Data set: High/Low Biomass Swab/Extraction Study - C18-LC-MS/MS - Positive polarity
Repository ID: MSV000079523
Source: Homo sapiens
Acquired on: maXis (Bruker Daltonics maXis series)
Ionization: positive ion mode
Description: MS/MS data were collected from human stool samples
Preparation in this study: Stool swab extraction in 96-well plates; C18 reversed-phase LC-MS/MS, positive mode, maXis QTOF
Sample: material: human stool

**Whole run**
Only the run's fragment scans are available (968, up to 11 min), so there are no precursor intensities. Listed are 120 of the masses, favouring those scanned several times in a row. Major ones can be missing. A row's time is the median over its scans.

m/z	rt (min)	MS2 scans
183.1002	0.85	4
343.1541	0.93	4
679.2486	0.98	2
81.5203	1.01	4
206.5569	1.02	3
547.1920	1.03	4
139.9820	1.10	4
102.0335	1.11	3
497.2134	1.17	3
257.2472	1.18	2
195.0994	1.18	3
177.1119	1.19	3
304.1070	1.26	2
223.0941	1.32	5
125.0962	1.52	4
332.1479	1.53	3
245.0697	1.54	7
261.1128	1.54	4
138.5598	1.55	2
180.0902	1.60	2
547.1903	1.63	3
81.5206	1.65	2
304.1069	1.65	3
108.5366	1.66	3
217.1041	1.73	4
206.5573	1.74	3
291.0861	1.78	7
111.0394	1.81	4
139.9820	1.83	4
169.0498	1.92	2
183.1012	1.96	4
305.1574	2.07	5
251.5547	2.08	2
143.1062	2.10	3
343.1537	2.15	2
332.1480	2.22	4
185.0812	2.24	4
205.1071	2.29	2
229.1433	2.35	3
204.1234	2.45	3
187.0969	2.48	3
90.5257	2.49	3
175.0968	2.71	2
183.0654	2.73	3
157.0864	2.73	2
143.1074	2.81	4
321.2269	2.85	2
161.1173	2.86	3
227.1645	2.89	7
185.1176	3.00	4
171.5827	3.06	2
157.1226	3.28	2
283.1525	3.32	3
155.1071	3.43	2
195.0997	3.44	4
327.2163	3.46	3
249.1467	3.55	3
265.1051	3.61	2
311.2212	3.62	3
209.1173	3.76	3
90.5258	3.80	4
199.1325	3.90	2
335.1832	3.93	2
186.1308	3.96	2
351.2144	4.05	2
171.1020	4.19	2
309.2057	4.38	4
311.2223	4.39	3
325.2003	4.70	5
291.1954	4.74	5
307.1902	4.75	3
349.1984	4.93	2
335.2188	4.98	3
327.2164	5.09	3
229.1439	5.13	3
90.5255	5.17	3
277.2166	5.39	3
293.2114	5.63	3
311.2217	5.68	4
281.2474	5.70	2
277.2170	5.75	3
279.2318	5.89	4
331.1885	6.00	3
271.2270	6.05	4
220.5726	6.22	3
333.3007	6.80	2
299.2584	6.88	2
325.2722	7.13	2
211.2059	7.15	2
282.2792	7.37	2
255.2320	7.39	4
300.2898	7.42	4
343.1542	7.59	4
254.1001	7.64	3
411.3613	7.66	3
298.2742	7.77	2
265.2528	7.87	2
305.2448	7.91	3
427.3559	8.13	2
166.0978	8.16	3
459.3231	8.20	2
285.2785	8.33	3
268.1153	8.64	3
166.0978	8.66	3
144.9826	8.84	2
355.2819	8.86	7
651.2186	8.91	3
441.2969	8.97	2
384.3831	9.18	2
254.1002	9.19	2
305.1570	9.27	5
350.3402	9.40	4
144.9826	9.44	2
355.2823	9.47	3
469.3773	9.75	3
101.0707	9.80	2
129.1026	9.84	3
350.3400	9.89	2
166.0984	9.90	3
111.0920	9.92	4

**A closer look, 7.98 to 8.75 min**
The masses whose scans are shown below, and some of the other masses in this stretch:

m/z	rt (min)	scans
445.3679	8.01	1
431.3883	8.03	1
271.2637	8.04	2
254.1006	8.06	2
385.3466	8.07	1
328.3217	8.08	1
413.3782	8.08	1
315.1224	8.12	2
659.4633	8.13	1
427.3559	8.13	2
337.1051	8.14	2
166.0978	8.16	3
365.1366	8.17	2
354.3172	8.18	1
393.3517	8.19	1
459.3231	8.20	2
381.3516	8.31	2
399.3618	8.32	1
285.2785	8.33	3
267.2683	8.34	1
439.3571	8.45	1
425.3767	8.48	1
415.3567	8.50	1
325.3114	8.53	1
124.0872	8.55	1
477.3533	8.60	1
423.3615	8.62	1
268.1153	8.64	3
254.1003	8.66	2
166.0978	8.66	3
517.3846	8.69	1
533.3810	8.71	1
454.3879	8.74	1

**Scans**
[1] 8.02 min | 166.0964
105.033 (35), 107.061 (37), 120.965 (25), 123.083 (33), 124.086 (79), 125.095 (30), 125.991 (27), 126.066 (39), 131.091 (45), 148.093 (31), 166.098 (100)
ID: Tentative composition C8H12N3O+. A better scan would help confirm this. Confidence 0.57.
Peaks:
105.033 C7H5O+ (loss of CH7N3)
107.061 C6H7N2+ (loss of C2H5NO)
124.086 C6H10N3+ (loss of C2H2O)
126.066 C5H8N3O+ (loss of C3H4)
166.098 C8H12N3O+ precursor

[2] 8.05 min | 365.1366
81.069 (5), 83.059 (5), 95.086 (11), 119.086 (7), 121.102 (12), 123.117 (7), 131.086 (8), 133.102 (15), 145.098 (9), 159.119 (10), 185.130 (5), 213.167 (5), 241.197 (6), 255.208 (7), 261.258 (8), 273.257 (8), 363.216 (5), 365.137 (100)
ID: Tentative composition C20H22NaO5+.

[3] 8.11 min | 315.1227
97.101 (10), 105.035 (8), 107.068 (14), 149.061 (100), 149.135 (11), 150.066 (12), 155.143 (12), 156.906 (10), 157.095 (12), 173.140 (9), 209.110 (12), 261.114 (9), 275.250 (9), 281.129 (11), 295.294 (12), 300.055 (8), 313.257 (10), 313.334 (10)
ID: Tentative composition C18H19O5+. A better scan would help confirm this.

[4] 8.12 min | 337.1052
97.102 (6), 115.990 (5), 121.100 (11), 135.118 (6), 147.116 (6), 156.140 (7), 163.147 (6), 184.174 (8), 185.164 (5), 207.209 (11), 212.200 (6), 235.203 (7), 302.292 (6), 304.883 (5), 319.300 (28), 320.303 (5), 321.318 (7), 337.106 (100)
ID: Tentative composition C18H18NaO5+. This ion alone may not settle the call.

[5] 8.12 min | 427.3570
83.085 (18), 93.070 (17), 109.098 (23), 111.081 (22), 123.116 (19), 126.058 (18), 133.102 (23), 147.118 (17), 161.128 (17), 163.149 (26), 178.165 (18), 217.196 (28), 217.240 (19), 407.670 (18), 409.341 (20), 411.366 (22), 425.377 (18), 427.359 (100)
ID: Ion formula C29H47O2+; adduct and structure open.

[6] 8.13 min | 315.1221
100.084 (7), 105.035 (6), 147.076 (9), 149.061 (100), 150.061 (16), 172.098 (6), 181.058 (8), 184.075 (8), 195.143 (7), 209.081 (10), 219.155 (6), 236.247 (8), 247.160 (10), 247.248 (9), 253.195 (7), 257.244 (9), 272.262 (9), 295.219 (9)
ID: Tentatively Diethylene glycol dibenzoate, O=C(OCCOCCOC(=O)c1ccccc1)c1ccccc1 or a related isomer (C18H18O5, [M+H]+). Confidence 0.57.
Structure candidates for C18H18O5 [M+H]+, most likely first:
Diethylene glycol dibenzoate, O=C(OCCOCCOC(=O)c1ccccc1)c1ccccc1: 0.43
other: 0.57
Peaks:
105.035 C7H5O+
149.061 C9H9O2+
209.081 C11H13O4+

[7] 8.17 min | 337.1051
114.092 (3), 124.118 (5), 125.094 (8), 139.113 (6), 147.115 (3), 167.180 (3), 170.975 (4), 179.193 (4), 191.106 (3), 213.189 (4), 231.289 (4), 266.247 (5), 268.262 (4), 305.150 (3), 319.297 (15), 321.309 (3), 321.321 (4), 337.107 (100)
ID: Tentative composition C18H18NaO5+. This ion alone may not settle the call.

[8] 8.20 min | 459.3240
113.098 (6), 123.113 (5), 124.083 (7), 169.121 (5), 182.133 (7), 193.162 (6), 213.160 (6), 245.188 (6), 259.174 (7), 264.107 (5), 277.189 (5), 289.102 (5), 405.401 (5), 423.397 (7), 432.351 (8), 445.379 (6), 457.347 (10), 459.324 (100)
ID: Tentative composition C30H44NaO2+. This ion alone may not settle the call.

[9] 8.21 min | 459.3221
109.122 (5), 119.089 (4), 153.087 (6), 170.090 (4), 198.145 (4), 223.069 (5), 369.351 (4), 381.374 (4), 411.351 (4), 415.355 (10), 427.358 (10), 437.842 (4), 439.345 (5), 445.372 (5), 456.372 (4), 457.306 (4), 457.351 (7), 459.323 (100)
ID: Tentative composition C30H44NaO2+. This ion alone may not settle the call.

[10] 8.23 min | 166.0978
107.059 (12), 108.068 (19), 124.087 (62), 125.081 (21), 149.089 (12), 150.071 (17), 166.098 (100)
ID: C8H12N3O+; most likely C8H11N3O as [M+H]+. No structure assigned. A better scan would help confirm this. Confidence 0.74.
Structure candidates for C8H11N3O [M+H]+, most likely first:
N-(2,5-dimethylpyrimidin-4-yl)acetamide, CC(=O)Nc1nc(C)ncc1C (in silico): 0.07
CC(=O)Nc1cnc(C)nc1C (in silico): 0.03
CC(=O)Nc1nc(C)cnc1C (in silico): 0.03
other: 0.87
Peaks:
107.059 C6H7N2+ (loss of C2H5NO)
124.087 C6H10N3+ (loss of C2H2O)
166.098 C8H12N3O+ precursor

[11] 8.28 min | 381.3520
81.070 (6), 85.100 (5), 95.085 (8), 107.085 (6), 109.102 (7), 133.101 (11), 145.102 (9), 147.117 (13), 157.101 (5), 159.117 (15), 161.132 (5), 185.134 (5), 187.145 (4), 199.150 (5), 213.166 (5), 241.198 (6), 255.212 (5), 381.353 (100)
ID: C28H45+; most likely C28H48O2 as [M+H-2H2O]+. No structure assigned. Confidence 0.79. Class: Steroids and steroid derivatives.
Structure candidates for C28H48O2 [M+H-2H2O]+, most likely first:
CC(C)C(C)CCC(C)C1CCC2C3C(O)C=C4CC(O)CCC4(C)C3CCC12C: 0.10
other: 0.90
Peaks:
81.070 C6H9+
85.100 C6H13+
95.085 C7H11+
107.085 C8H11+
109.102 C8H13+
133.101 C10H13+
145.102 C11H13+
147.117 C11H15+
157.101 C12H13+
159.117 C12H15+
161.132 C12H17+
185.134 C14H17+
199.150 C15H19+
213.166 C16H21+
255.212 C19H27+
381.353 C28H45+ precursor

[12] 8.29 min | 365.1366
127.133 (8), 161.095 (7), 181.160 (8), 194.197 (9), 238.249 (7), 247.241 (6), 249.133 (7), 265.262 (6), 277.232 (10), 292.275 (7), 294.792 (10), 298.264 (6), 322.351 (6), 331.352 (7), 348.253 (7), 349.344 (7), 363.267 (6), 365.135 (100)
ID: Ion formula C20H22NaO5+; adduct and structure open. This ion alone may not settle the call.

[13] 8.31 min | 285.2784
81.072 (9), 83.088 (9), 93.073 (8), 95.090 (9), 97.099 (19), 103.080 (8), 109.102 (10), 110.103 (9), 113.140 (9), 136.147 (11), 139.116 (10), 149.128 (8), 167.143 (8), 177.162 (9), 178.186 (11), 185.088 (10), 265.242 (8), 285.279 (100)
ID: Tentative composition C18H37O2+.

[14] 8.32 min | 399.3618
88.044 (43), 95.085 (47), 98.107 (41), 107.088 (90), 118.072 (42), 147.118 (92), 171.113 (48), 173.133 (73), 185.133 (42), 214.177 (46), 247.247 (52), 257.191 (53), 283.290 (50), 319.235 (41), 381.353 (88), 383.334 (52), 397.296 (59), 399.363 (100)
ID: Tentative composition C28H47O+. Much of the strong signal is not assigned to this ion.

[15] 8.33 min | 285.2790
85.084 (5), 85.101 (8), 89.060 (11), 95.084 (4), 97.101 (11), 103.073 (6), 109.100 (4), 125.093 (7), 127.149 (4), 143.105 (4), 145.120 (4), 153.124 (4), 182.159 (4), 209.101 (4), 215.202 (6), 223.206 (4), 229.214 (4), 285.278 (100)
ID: Ion formula C18H37O2+; adduct and structure open.

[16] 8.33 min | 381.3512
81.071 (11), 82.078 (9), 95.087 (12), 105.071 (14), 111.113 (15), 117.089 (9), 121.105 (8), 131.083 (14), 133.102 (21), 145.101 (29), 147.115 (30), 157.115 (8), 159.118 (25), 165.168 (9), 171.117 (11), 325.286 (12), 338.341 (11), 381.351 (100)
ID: Ion formula C28H45+; adduct and structure open. A better scan would help confirm this.

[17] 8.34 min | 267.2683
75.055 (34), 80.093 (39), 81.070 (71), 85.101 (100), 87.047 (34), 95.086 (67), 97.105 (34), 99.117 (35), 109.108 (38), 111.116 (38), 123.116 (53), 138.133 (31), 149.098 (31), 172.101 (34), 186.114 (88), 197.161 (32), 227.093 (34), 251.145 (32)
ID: Ion formula C18H35O+; adduct and structure open.

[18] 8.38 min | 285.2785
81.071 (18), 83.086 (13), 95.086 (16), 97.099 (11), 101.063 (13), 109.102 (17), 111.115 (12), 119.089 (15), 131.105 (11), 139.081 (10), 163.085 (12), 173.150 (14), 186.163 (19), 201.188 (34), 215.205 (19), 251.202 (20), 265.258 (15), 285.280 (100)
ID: Tentative composition C18H37O2+.

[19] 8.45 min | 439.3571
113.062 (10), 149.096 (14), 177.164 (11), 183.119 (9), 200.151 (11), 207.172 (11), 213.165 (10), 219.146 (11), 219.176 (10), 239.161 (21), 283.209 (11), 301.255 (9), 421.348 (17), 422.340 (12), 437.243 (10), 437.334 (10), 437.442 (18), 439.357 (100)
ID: Tentative composition C30H47O2+.

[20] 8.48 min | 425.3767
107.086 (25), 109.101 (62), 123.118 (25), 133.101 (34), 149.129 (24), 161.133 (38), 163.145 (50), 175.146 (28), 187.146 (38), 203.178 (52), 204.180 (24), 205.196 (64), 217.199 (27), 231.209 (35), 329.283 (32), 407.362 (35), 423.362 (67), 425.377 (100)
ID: Ion formula C30H49O+; adduct and structure open. Confidence 0.97.
Structure candidates for C30H52O3 [M+H-2H2O]+, most likely first:
Protopanaxadiol, CC(C)=CCCC(C)(O)C1CCC2(C)C1C(O)CC1C3(C)CCC(O)C(C)(C)C3CCC12C: 0.24
other: 0.76
Peaks:
107.086 C8H11+
109.101 C8H13+
123.118 C9H15+
133.101 C10H13+
161.133 C12H17+
203.178 C15H23+
205.196 C15H25+
231.209 C17H27+
329.283 C23H37O+ (loss of C7H12)
425.377 C30H49O+ precursor

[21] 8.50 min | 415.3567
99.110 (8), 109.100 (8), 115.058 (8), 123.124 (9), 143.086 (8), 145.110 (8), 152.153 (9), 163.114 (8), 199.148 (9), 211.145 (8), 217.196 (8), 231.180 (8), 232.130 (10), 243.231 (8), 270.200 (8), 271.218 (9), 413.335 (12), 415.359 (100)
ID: Tentative composition C28H47O2+. A better scan would help confirm this.

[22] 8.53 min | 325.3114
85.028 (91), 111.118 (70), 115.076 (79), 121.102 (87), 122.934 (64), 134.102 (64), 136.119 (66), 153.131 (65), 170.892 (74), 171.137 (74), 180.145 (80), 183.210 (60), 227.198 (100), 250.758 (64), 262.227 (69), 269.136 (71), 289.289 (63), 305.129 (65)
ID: Tentative composition C21H41O2+. A better scan would help confirm this. Much of the strong signal is not assigned to this ion.

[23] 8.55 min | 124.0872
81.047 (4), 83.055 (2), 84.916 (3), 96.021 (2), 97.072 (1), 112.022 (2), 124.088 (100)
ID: Tentative composition C6H10N3+.

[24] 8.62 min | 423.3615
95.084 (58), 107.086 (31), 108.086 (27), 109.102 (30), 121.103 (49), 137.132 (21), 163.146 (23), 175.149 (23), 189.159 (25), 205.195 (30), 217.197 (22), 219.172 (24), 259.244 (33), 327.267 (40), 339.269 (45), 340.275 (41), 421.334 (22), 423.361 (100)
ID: Tentative composition C30H47O+. A better scan would help confirm this.

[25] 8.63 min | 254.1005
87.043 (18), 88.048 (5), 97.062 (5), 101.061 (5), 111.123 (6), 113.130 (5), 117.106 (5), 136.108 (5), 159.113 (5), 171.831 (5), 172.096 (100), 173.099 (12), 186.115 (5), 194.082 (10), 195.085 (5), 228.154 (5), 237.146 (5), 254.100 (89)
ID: Tentatively 2-[acetyl(2-acetyloxyethyl)amino]ethyl acetate, CC(=O)OCCN(CCOC(C)=O)C(C)=O (C10H17NO5, [M+Na]+). A better scan would help confirm this. Confidence 0.54.
Structure candidates for C10H17NO5 [M+Na]+, most likely first:
2-[acetyl(2-acetyloxyethyl)amino]ethyl acetate, CC(=O)OCCN(CCOC(C)=O)C(C)=O: 0.54
other: 0.46
Peaks:
87.043 C4H7O2+
97.062 C4H10NaO+
101.061 C5H9O2+
172.096 C8H14NO3+ (loss of C2H3NaO2)
194.082 C10H12NO3+
254.100 C10H17NNaO5+ precursor

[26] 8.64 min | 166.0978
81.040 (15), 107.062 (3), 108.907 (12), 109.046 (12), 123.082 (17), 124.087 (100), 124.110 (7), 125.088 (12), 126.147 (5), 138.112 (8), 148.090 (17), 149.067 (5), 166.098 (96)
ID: Tentative composition C8H12N3O+. Confidence 0.68.
Structure candidates for C8H11N3O [M+H]+, most likely first:
N-(2,4-diaminophenyl)acetamide, CC(=O)Nc1ccc(N)cc1N: 0.09
CC(=O)Nc1cc(C)cc(N)n1 (in silico): 0.05
other: 0.86
Peaks:
124.087 C6H10N3+ (loss of C2H2O)
166.098 C8H12N3O+ precursor

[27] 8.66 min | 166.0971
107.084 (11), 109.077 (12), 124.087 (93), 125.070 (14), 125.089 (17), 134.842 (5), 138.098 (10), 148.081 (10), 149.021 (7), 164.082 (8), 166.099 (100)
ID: C8H12N3O+; most likely C8H11N3O as [M+H]+. No structure assigned. Confidence 0.95. Class: Organonitrogen compounds.
Structure candidates for C8H11N3O [M+H]+, most likely first:
N-(4,6-dimethylpyrimidin-2-yl)acetamide, CC(=O)Nc1nc(C)cc(C)n1: 0.05
N-(2,5-dimethylpyrimidin-4-yl)acetamide, CC(=O)Nc1nc(C)ncc1C (in silico): 0.05
other: 0.90
Peaks:
109.077 C6H9N2+ (loss of C2H3NO)
124.087 C6H10N3+ (loss of C2H2O)
125.070 C6H9N2O+ (loss of C2H3N)
166.099 C8H12N3O+ precursor

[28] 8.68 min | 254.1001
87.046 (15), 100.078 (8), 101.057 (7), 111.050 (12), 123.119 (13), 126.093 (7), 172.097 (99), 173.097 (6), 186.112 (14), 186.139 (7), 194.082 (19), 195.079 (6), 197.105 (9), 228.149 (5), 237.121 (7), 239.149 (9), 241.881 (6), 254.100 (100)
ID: Tentatively 2-[acetyl(2-acetyloxyethyl)amino]ethyl acetate, CC(=O)OCCN(CCOC(C)=O)C(C)=O (C10H17NO5, [M+Na]+). Confidence 0.51. Class: Carboxylic acids and derivatives. A better scan would help confirm this.
Structure candidates for C10H17NO5 [M+Na]+, most likely first:
2-[acetyl(2-acetyloxyethyl)amino]ethyl acetate, CC(=O)OCCN(CCOC(C)=O)C(C)=O: 0.51
other: 0.49
Peaks:
172.097 C8H14NO3+ (loss of C2H3NaO2)
194.082 C10H12NO3+
254.100 C10H17NNaO5+ precursor

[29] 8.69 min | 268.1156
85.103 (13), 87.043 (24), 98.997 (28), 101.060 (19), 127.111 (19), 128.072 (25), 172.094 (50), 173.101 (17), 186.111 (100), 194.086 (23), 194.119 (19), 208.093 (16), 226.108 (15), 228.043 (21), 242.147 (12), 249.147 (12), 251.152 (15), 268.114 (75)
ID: Neutral losses: C2H4O2 to 208.093. Fragments with one fitting formula: 128.072 C6H10NO2+, 87.043 C4H7O2+, 85.103 C6H13+.

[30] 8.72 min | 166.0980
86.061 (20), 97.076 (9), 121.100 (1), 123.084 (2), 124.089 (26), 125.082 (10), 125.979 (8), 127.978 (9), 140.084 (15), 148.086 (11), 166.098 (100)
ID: Tentative composition C8H12N3O+. A better scan would help confirm this.

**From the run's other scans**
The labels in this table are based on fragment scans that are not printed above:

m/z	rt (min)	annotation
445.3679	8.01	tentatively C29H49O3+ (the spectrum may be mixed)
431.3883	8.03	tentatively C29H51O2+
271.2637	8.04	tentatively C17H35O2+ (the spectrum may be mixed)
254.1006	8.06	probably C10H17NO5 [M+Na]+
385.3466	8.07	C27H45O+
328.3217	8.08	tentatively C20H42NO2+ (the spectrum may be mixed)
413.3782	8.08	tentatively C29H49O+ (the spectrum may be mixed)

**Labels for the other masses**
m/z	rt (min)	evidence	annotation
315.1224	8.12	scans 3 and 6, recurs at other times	tentatively Diethylene glycol dibenzoate or an isomer, C18H18O5 [M+H]+, usually a lab contaminant (perhaps background, or a peak's tail)
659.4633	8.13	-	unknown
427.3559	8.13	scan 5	probably C29H47O2+
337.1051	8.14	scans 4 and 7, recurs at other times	tentatively C18H18NaO5+ (perhaps background, or a peak's tail)
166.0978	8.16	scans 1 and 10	probably C8H11N3O [M+H]+
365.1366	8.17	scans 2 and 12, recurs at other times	tentatively C20H22NaO5+ (perhaps background, or a peak's tail)
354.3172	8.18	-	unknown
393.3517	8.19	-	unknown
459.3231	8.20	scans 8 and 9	tentatively C30H44NaO2+
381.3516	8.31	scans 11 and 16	probably C28H48O2 [M+H-2H2O]+
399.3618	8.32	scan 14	tentatively C28H47O+ (the spectrum may be mixed)
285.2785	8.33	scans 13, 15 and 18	tentatively C18H37O2+
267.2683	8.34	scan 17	probably C18H35O+
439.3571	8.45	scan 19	tentatively C30H47O2+
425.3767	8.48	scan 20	C30H49O+
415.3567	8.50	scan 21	tentatively C28H47O2+
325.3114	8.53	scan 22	tentatively C21H41O2+ (the spectrum may be mixed)
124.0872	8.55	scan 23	tentatively C6H10N3+
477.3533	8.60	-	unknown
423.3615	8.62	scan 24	tentatively C30H47O+
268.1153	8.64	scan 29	unknown
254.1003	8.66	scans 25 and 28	tentatively 2-[acetyl(2-acetyloxyethyl)amino]ethyl acetate, C10H17NO5 [M+Na]+, usually a lab contaminant
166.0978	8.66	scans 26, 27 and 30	probably C8H11N3O [M+H]+
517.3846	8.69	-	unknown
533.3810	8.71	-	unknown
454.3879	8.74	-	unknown